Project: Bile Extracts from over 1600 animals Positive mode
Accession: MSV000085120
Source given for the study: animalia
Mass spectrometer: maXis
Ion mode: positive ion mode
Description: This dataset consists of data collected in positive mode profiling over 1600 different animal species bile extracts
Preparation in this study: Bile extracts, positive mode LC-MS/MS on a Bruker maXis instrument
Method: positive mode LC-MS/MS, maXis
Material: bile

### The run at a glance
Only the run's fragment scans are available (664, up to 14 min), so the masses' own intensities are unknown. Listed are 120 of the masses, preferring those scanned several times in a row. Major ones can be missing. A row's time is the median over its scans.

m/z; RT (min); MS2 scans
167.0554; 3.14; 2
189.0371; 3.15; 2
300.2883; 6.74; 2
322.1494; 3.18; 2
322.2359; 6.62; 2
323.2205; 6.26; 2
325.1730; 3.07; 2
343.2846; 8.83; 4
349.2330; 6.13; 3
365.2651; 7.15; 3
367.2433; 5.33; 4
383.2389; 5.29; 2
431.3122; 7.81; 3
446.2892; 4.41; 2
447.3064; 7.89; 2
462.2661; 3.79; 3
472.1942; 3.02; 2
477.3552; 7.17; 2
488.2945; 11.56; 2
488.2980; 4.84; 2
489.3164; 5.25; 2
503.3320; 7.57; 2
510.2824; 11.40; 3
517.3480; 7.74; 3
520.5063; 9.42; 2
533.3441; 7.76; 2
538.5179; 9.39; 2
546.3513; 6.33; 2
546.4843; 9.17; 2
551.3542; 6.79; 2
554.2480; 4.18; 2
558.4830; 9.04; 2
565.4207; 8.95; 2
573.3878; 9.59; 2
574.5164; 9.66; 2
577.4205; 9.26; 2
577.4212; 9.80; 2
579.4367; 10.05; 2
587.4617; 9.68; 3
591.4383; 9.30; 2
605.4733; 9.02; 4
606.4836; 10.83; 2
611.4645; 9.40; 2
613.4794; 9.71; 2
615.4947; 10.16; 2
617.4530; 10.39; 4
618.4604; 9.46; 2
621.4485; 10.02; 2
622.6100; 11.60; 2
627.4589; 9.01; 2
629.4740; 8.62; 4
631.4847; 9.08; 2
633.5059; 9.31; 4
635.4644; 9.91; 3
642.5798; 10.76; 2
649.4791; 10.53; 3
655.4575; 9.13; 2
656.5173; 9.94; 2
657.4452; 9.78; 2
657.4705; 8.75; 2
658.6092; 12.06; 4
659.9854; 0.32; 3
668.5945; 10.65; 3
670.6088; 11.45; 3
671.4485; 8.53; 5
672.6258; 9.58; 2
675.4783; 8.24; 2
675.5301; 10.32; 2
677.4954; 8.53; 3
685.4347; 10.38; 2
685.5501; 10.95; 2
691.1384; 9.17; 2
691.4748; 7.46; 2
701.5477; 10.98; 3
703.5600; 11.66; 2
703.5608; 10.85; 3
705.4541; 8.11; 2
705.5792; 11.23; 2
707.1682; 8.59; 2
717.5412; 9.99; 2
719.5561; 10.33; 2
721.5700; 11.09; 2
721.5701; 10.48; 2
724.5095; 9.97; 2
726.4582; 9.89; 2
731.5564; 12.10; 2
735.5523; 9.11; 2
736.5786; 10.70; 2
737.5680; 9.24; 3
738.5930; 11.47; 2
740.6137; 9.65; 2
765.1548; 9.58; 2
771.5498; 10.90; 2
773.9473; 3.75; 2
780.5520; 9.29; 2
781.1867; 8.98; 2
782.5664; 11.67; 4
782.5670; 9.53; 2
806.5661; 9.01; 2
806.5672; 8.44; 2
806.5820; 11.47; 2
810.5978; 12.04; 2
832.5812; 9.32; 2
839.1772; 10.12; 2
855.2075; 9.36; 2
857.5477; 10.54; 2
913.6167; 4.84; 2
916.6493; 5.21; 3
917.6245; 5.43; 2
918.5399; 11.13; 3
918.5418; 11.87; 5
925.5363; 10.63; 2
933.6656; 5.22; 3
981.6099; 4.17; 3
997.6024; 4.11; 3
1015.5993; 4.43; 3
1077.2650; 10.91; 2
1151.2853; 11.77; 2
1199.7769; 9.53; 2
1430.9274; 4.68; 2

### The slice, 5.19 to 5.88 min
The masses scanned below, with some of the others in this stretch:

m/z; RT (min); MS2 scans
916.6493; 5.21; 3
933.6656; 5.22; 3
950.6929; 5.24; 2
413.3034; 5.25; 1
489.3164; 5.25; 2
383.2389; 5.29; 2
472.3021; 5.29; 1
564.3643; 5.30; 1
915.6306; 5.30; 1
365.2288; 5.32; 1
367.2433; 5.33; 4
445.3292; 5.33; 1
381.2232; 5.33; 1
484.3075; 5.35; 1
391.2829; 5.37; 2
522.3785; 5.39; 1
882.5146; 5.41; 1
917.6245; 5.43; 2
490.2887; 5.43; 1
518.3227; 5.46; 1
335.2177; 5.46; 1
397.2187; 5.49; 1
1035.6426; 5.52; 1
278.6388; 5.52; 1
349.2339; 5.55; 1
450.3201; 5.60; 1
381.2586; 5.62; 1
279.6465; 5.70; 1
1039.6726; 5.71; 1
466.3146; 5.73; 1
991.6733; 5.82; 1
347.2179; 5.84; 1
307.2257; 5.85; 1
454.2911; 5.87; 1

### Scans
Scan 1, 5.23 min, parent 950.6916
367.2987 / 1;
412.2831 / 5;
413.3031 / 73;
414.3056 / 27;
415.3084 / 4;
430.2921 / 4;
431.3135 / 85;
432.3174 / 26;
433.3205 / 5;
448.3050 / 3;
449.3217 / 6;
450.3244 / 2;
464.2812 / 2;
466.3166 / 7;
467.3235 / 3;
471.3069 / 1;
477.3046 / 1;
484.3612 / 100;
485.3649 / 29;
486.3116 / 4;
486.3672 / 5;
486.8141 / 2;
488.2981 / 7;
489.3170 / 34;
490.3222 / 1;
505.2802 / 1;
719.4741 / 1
Ion formula probably C54H96NO12+. (p = 0.75). Class: Steroids and steroid derivatives. Another ion of the same compound would help confirm this.
Fragment ions:
412.2831 C26H38NO3+
413.3031 C27H41O3+
430.2921 C26H40NO4+
431.3135 C27H43O4+
466.3166 C26H44NO6+
484.3612 C27H50NO6+
488.2981 C28H42NO6+

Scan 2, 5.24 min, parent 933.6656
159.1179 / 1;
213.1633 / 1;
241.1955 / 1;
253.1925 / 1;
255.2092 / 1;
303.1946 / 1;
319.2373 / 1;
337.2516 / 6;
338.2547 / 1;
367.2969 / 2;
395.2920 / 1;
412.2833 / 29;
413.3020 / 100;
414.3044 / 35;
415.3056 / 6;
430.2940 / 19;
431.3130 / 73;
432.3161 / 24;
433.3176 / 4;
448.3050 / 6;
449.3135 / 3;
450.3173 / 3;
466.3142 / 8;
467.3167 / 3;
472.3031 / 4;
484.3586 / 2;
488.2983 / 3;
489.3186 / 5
Ion formula C54H93O12+; adduct and structure open. (p = 0.99). Class: Steroids and steroid derivatives.
Fragment ions:
337.2516 C24H33O+
412.2833 C23H40O6+•
413.3020 C27H41O3+
431.3130 C27H43O4+
489.3186 C29H45O6+

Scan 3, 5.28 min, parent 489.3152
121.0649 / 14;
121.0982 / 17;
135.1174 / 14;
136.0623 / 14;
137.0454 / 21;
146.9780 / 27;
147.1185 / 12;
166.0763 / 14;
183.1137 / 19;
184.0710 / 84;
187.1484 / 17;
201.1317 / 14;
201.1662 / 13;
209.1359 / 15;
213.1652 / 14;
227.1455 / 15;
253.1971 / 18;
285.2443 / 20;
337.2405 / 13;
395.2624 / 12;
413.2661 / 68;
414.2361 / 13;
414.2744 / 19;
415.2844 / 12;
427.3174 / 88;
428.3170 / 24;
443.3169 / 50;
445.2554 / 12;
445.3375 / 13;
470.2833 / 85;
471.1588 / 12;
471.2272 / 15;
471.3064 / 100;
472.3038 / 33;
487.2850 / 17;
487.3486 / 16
Losses from the precursor: H2O to 471.3064. Small ions: 135.1174 C10H15+, 121.0649 C8H9O+.

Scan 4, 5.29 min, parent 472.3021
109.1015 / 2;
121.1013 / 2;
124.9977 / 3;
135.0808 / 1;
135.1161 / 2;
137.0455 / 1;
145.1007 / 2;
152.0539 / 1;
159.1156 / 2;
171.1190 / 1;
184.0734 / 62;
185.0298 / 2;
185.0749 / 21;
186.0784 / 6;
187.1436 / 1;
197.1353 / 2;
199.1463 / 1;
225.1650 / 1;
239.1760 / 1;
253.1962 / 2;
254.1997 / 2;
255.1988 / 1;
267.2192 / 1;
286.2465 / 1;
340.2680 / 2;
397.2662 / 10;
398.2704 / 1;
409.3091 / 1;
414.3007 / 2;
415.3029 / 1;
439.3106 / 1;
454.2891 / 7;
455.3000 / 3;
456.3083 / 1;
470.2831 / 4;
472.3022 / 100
Losses from the precursor: H2O to 454.2891. Formula candidates: C23H42N3O7+, score 0.08.

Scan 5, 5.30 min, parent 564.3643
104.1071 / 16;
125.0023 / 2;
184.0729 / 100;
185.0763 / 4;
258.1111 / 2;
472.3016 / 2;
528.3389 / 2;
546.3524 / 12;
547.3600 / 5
[M+H]+ of PC 20:1, C28H54NO8P. (p = 0.94).
Fragment ions:
104.1071 C5H14NO+
184.0729 C5H15NO4P+
546.3524 C28H53NO7P+ (loss of H2O)

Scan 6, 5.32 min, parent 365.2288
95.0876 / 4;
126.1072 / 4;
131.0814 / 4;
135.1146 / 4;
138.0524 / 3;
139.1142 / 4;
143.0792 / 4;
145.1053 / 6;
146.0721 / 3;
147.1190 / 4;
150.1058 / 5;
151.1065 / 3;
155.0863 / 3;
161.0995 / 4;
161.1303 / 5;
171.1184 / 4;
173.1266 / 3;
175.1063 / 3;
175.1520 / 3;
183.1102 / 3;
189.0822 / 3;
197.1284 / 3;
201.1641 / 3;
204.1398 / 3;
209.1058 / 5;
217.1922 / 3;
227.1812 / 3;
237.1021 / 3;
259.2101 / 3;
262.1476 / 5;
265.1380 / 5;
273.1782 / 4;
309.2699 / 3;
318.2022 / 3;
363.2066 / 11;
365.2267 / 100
Ion formula probably C19H34NaO5+. Another ion of the same compound would help confirm this.

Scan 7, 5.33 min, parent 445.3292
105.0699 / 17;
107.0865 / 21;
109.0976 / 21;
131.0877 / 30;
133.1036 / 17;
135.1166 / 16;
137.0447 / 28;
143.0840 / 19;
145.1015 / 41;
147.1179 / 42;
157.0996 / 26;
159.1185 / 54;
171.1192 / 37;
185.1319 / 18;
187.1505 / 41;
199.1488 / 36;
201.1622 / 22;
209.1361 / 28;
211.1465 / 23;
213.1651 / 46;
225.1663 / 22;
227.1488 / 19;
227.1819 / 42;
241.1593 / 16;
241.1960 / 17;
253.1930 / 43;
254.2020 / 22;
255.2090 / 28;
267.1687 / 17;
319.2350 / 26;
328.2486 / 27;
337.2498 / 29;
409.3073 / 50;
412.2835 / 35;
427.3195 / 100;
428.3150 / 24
Ion formula C28H45O4+; adduct and structure open. A better scan would help confirm this.

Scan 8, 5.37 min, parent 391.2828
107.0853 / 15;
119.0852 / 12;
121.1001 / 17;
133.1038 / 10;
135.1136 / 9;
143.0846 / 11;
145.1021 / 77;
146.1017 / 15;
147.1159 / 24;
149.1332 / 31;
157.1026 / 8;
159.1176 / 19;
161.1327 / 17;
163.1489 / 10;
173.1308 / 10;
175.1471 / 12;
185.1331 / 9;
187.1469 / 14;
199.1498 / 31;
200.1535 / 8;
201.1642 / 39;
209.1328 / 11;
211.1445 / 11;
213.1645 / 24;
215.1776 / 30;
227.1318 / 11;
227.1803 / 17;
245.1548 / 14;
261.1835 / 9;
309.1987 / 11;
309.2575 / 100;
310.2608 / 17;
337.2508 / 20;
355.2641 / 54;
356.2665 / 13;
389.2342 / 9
Tentatively 12-Ketolithocholic acid, CC(CCC(=O)O)C1CCC2C3CCC4CC(O)CCC4(C)C3CC(=O)C12C (C24H38O4, [M+H]+). (p = 0.55).
Fragment ions:
107.0853 C8H11+
119.0852 C9H11+
121.1001 C9H13+
143.0846 C11H11+
147.1159 C11H15+
161.1327 C12H17+
173.1308 C13H17+
175.1471 C13H19+
185.1331 C14H17+
187.1469 C14H19+
201.1642 C15H21+
209.1328 C16H17+
213.1645 C16H21+
215.1776 C16H23+
227.1803 C17H23+
261.1835 C17H25O2+
309.2575 C23H33+
337.2508 C24H33O+ (loss of 3 H2O)
355.2641 C24H35O2+ (loss of 2 H2O)
Candidates for C24H38O4 [M+H]+, with the chance of each:
12-Ketolithocholic acid, CC(CCC(=O)O)C1CCC2C3CCC4CC(O)CCC4(C)C3CC(=O)C12C, p=0.55
CC(CC(O)C(=O)O)C1CCC2C3CCC4CCCCC4(C)C3CC(=O)C12C, p=0.05
7beta-Hydroxy-12-oxo-5beta-cholan-24-oic Acid, CC(CCC(=O)O)C1CCC2C3C(O)CC4CCCCC4(C)C3CC(=O)C12C, p=0.04
not listed, p=0.36

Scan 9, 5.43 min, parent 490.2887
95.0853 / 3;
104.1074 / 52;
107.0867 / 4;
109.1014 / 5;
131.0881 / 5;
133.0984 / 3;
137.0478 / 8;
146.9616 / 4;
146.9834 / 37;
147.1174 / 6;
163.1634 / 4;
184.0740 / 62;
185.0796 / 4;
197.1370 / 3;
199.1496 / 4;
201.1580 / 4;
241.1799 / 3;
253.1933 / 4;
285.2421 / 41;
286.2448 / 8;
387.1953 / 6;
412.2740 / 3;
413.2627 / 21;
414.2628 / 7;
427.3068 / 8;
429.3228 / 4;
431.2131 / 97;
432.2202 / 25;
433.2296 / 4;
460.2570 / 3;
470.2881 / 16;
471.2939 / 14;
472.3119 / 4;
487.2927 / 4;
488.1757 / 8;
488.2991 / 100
Ion formula C22H46NNaO7P+; adduct and structure open. (p = 0.99).
Fragment ions:
104.1074 C5H14NO+
109.1014 C8H13+
146.9834 C4H4O4P+
147.1174 C11H15+
285.2421 C17H33O3+
413.2627 C19H42O7P+ (loss of C3H4NNa)
414.2628 C18H41NO7P+ (loss of C4H5Na)
431.2131 C19H37NaO7P+ (loss of C3H9N)
433.2296 C19H39NaO7P+ (loss of C3H7N)

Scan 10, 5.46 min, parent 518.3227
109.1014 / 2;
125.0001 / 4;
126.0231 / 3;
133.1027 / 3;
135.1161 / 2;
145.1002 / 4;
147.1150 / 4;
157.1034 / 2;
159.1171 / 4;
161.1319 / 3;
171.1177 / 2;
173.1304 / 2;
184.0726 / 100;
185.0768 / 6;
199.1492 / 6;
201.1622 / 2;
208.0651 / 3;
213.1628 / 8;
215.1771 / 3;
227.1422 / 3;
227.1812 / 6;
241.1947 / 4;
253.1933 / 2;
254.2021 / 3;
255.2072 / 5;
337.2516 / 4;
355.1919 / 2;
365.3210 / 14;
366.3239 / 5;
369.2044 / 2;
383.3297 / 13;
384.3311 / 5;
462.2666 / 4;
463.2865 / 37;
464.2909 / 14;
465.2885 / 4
Likely formula C26H48NO7P ([M+H]+, ion C26H49NO7P+). (p = 0.92). Class: Glycerophospholipids.
Fragment ions:
125.0001 C2H6O4P+
145.1002 C11H13+
159.1171 C12H15+
184.0726 C5H15NO4P+
213.1628 C16H21+
463.2865 C26H42NO4P+•

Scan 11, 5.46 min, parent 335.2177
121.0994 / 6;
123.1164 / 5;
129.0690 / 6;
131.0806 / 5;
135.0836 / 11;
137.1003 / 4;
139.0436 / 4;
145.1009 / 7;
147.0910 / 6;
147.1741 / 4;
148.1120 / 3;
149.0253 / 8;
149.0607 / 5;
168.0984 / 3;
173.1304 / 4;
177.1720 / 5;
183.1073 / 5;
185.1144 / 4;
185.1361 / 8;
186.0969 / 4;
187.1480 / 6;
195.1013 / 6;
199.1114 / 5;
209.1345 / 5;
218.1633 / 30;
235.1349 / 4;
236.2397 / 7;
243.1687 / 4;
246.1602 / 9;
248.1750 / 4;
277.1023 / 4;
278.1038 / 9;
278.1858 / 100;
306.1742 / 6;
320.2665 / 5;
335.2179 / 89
Ion formula probably C20H31O4+. A better scan would help confirm this. (p = 0.56).
Fragment ions:
123.1164 C9H15+
129.0690 C10H9+
145.1009 C11H13+
187.1480 C14H19+
195.1013 C11H15O3+
278.1858 C17H26O3+•
335.2179 precursor
Candidates for C20H30O4 [M+H]+, with the chance of each:
C=CC1(C)CC(O)C2(CCC3C(C)(C(=O)O)CCCC3(C)C2=O)C1, p=0.12
CC1(C(=O)O)CCCC2(C)C3CCC4CC3(CCC12)CC4C(=O)O, p=0.06
Agathic acid, C=C1CCC2C(C)(C(=O)O)CCCC2(C)C1CCC(C)=CC(=O)O, p=0.03
not listed, p=0.79

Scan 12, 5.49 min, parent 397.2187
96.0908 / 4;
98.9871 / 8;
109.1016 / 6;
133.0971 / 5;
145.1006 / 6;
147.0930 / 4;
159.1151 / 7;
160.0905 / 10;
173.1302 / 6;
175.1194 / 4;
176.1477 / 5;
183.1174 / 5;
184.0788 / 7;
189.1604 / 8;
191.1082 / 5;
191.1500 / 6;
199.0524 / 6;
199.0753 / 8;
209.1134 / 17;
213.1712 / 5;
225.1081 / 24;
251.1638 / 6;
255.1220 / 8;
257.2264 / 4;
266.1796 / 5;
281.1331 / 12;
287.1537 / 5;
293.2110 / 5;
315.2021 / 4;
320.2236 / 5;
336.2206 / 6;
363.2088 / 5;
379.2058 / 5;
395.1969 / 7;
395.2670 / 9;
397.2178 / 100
Small ions: 145.1006 C11H13+, 109.1016 C8H13+.

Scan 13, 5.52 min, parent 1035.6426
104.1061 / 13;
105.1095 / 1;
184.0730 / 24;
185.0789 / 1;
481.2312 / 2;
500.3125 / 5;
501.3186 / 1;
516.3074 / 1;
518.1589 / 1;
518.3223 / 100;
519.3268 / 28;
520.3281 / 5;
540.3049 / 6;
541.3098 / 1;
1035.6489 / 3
Comes out with scan 10, and the two masses fit one molecule, C26H48NO7P, as [M+H]+ there and [2M+H]+ here. So this ion is probably C52H97N2O14P2+.
Fragment ions:
104.1061 C5H14NO+
184.0730 C5H15NO4P+
1035.6489 precursor

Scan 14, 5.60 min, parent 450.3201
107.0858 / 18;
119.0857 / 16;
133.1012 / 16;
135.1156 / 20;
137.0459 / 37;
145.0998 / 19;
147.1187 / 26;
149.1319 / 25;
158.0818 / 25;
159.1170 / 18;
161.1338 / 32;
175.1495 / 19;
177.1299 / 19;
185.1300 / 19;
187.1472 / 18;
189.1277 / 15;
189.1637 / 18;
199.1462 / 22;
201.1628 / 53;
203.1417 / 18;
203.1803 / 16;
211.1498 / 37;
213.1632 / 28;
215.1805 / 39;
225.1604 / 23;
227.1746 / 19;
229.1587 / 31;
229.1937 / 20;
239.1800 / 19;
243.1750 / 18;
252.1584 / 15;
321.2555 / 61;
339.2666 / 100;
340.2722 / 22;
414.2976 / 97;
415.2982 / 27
[M+H]+ of C26H43NO5, probably Glycoursodeoxycholic acid, CC(CCC(=O)NCC(=O)O)C1CCC2C3C(O)CC4CC(O)CCC4(C)C3CCC12C. (p = 0.82). Class: Steroids and steroid derivatives.
Fragment ions:
107.0858 C8H11+
119.0857 C9H11+
133.1012 C10H13+
135.1156 C10H15+
137.0459 C7H7NO2+•
145.0998 C11H13+
149.1319 C11H17+
158.0818 C7H12NO3+
159.1170 C12H15+
187.1472 C14H19+
189.1277 C13H17O+
189.1637 C14H21+
199.1462 C15H19+
201.1628 C15H21+
203.1417 C14H19O+
213.1632 C16H21+
229.1587 C16H21O+
229.1937 C17H25+
239.1800 C18H23+
243.1750 C17H23O+
252.1584 C14H22NO3+
321.2555 C24H33+
339.2666 C24H35O+
414.2976 C26H40NO3+ (loss of 2 H2O)
Candidates for C26H43NO5 [M+H]+, with the chance of each:
Glycoursodeoxycholic acid, CC(CCC(=O)NCC(=O)O)C1CCC2C3C(O)CC4CC(O)CCC4(C)C3CCC12C, p=0.82
glycodeoxycholic acid, CC(CCC(=O)NCC(=O)O)C1CCC2C3CCC4CC(O)CCC4(C)C3CC(O)C12C, p=0.03
not listed, p=0.15

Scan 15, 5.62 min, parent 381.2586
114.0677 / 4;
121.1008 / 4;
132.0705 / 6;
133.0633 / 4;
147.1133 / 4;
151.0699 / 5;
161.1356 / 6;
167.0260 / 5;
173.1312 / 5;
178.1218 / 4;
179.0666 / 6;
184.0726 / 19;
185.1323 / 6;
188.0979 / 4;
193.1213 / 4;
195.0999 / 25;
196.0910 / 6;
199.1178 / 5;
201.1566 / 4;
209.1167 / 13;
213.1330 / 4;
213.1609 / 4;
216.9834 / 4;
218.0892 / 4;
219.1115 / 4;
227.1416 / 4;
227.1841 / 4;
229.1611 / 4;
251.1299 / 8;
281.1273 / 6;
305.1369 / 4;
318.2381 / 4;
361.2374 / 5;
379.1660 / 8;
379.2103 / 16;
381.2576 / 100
Small ions: 121.1008 C9H13+.

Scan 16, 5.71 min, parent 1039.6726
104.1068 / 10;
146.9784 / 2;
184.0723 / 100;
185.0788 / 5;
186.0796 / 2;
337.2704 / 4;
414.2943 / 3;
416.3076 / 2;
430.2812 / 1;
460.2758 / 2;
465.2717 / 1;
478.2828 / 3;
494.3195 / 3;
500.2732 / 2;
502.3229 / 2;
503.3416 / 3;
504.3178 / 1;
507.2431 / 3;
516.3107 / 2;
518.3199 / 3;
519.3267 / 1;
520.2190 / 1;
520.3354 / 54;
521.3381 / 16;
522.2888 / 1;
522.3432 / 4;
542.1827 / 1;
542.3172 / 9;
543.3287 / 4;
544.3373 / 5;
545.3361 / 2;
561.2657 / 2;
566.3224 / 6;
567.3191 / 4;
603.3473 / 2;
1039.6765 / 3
Ion formula probably C52H101N2O14P2+. (p = 0.84). Class: Glycerophospholipids.
Fragment ions:
104.1068 C5H14NO+
184.0723 C5H15NO4P+
185.0788 C9H13O4+
1039.6765 precursor

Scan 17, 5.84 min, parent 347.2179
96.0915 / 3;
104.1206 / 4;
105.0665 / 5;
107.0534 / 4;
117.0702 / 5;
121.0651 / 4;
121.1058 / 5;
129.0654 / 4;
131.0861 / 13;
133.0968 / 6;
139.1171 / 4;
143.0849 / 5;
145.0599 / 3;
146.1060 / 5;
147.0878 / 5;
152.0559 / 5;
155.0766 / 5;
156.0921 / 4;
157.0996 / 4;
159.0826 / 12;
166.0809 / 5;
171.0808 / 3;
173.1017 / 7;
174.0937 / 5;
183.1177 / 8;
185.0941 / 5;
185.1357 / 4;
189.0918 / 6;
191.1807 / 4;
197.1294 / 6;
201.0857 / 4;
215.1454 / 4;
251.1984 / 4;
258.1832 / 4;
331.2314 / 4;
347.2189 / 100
Small ions: 173.1017 C6H13N4O2+, 145.0599 C5H9N2O3+, 143.0849 C11H11+, 131.0861 C10H11+, 121.0651 C8H9O+, 117.0702 C9H9+.

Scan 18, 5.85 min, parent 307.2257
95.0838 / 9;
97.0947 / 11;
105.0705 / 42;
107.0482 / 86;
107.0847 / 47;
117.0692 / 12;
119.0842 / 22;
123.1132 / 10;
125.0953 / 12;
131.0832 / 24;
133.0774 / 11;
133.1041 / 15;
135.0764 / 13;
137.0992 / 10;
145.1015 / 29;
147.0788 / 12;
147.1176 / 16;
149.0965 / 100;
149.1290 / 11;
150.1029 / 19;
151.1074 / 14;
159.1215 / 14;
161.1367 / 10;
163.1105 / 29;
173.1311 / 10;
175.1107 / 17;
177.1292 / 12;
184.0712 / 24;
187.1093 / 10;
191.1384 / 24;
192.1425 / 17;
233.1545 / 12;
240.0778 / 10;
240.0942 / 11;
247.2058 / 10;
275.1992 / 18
Ion formula probably C19H31O3+. A better scan would help confirm this. (p = 0.83).
Fragment ions:
105.0705 C8H9+
107.0482 C7H7O+
107.0847 C8H11+
117.0692 C9H9+
119.0842 C9H11+
125.0953 C8H13O+
145.1015 C11H13+
147.0788 C10H11O+
149.0965 C10H13O+
150.1029 C10H14O+•
163.1105 C11H15O+
173.1311 C13H17+
175.1107 C12H15O+
233.1545 C15H21O2+ (loss of C4H10O)
247.2058 C17H27O+ (loss of C2H4O2)
275.1992 C18H27O2+ (loss of CH4O)
Candidates for C19H30O3 [M+H]+, with the chance of each:
Oxandrolone, CC12COC(=O)CC1CCC1C2CCC2(C)C1CCC2(C)O, p=0.20
not listed, p=0.80

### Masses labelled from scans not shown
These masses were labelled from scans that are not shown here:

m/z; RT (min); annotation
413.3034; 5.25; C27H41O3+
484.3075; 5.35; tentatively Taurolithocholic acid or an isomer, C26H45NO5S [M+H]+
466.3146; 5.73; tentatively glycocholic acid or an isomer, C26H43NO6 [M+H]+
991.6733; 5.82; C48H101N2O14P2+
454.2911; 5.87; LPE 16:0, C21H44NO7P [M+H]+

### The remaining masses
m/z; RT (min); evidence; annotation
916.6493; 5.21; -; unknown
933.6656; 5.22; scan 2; C54H93O12+
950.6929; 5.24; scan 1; tentatively C54H96NO12+
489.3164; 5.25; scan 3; unknown
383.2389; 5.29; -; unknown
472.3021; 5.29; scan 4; unknown
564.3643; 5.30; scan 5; PC 20:1, C28H54NO8P [M+H]+
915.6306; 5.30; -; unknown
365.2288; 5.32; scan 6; tentatively C19H34NaO5+
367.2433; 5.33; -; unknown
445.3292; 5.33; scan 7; probably C28H45O4+
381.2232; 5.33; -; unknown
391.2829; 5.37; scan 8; tentatively 12-Ketolithocholic acid, C24H38O4 [M+H]+
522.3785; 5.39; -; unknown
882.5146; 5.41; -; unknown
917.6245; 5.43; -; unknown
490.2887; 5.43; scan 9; C22H46NNaO7P+
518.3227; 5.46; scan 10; probably C26H48NO7P [M+H]+
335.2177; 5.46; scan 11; tentatively C20H31O4+
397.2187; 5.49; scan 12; unknown
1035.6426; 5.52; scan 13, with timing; probably [2M+H]+ of the molecule that gives 518.3227 (C26H48NO7P)
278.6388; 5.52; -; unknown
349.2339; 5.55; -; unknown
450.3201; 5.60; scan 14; likely Glycoursodeoxycholic acid, C26H43NO5 [M+H]+
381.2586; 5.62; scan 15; unknown
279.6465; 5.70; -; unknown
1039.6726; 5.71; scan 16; tentatively C52H101N2O14P2+
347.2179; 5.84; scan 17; unknown
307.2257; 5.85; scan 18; tentatively C19H31O3+

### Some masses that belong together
- At 5.46 min, 2 masses probably come from one molecule, C26H48NO7P: 518.3227 [M+H]+ and 1035.6426 [2M+H]+.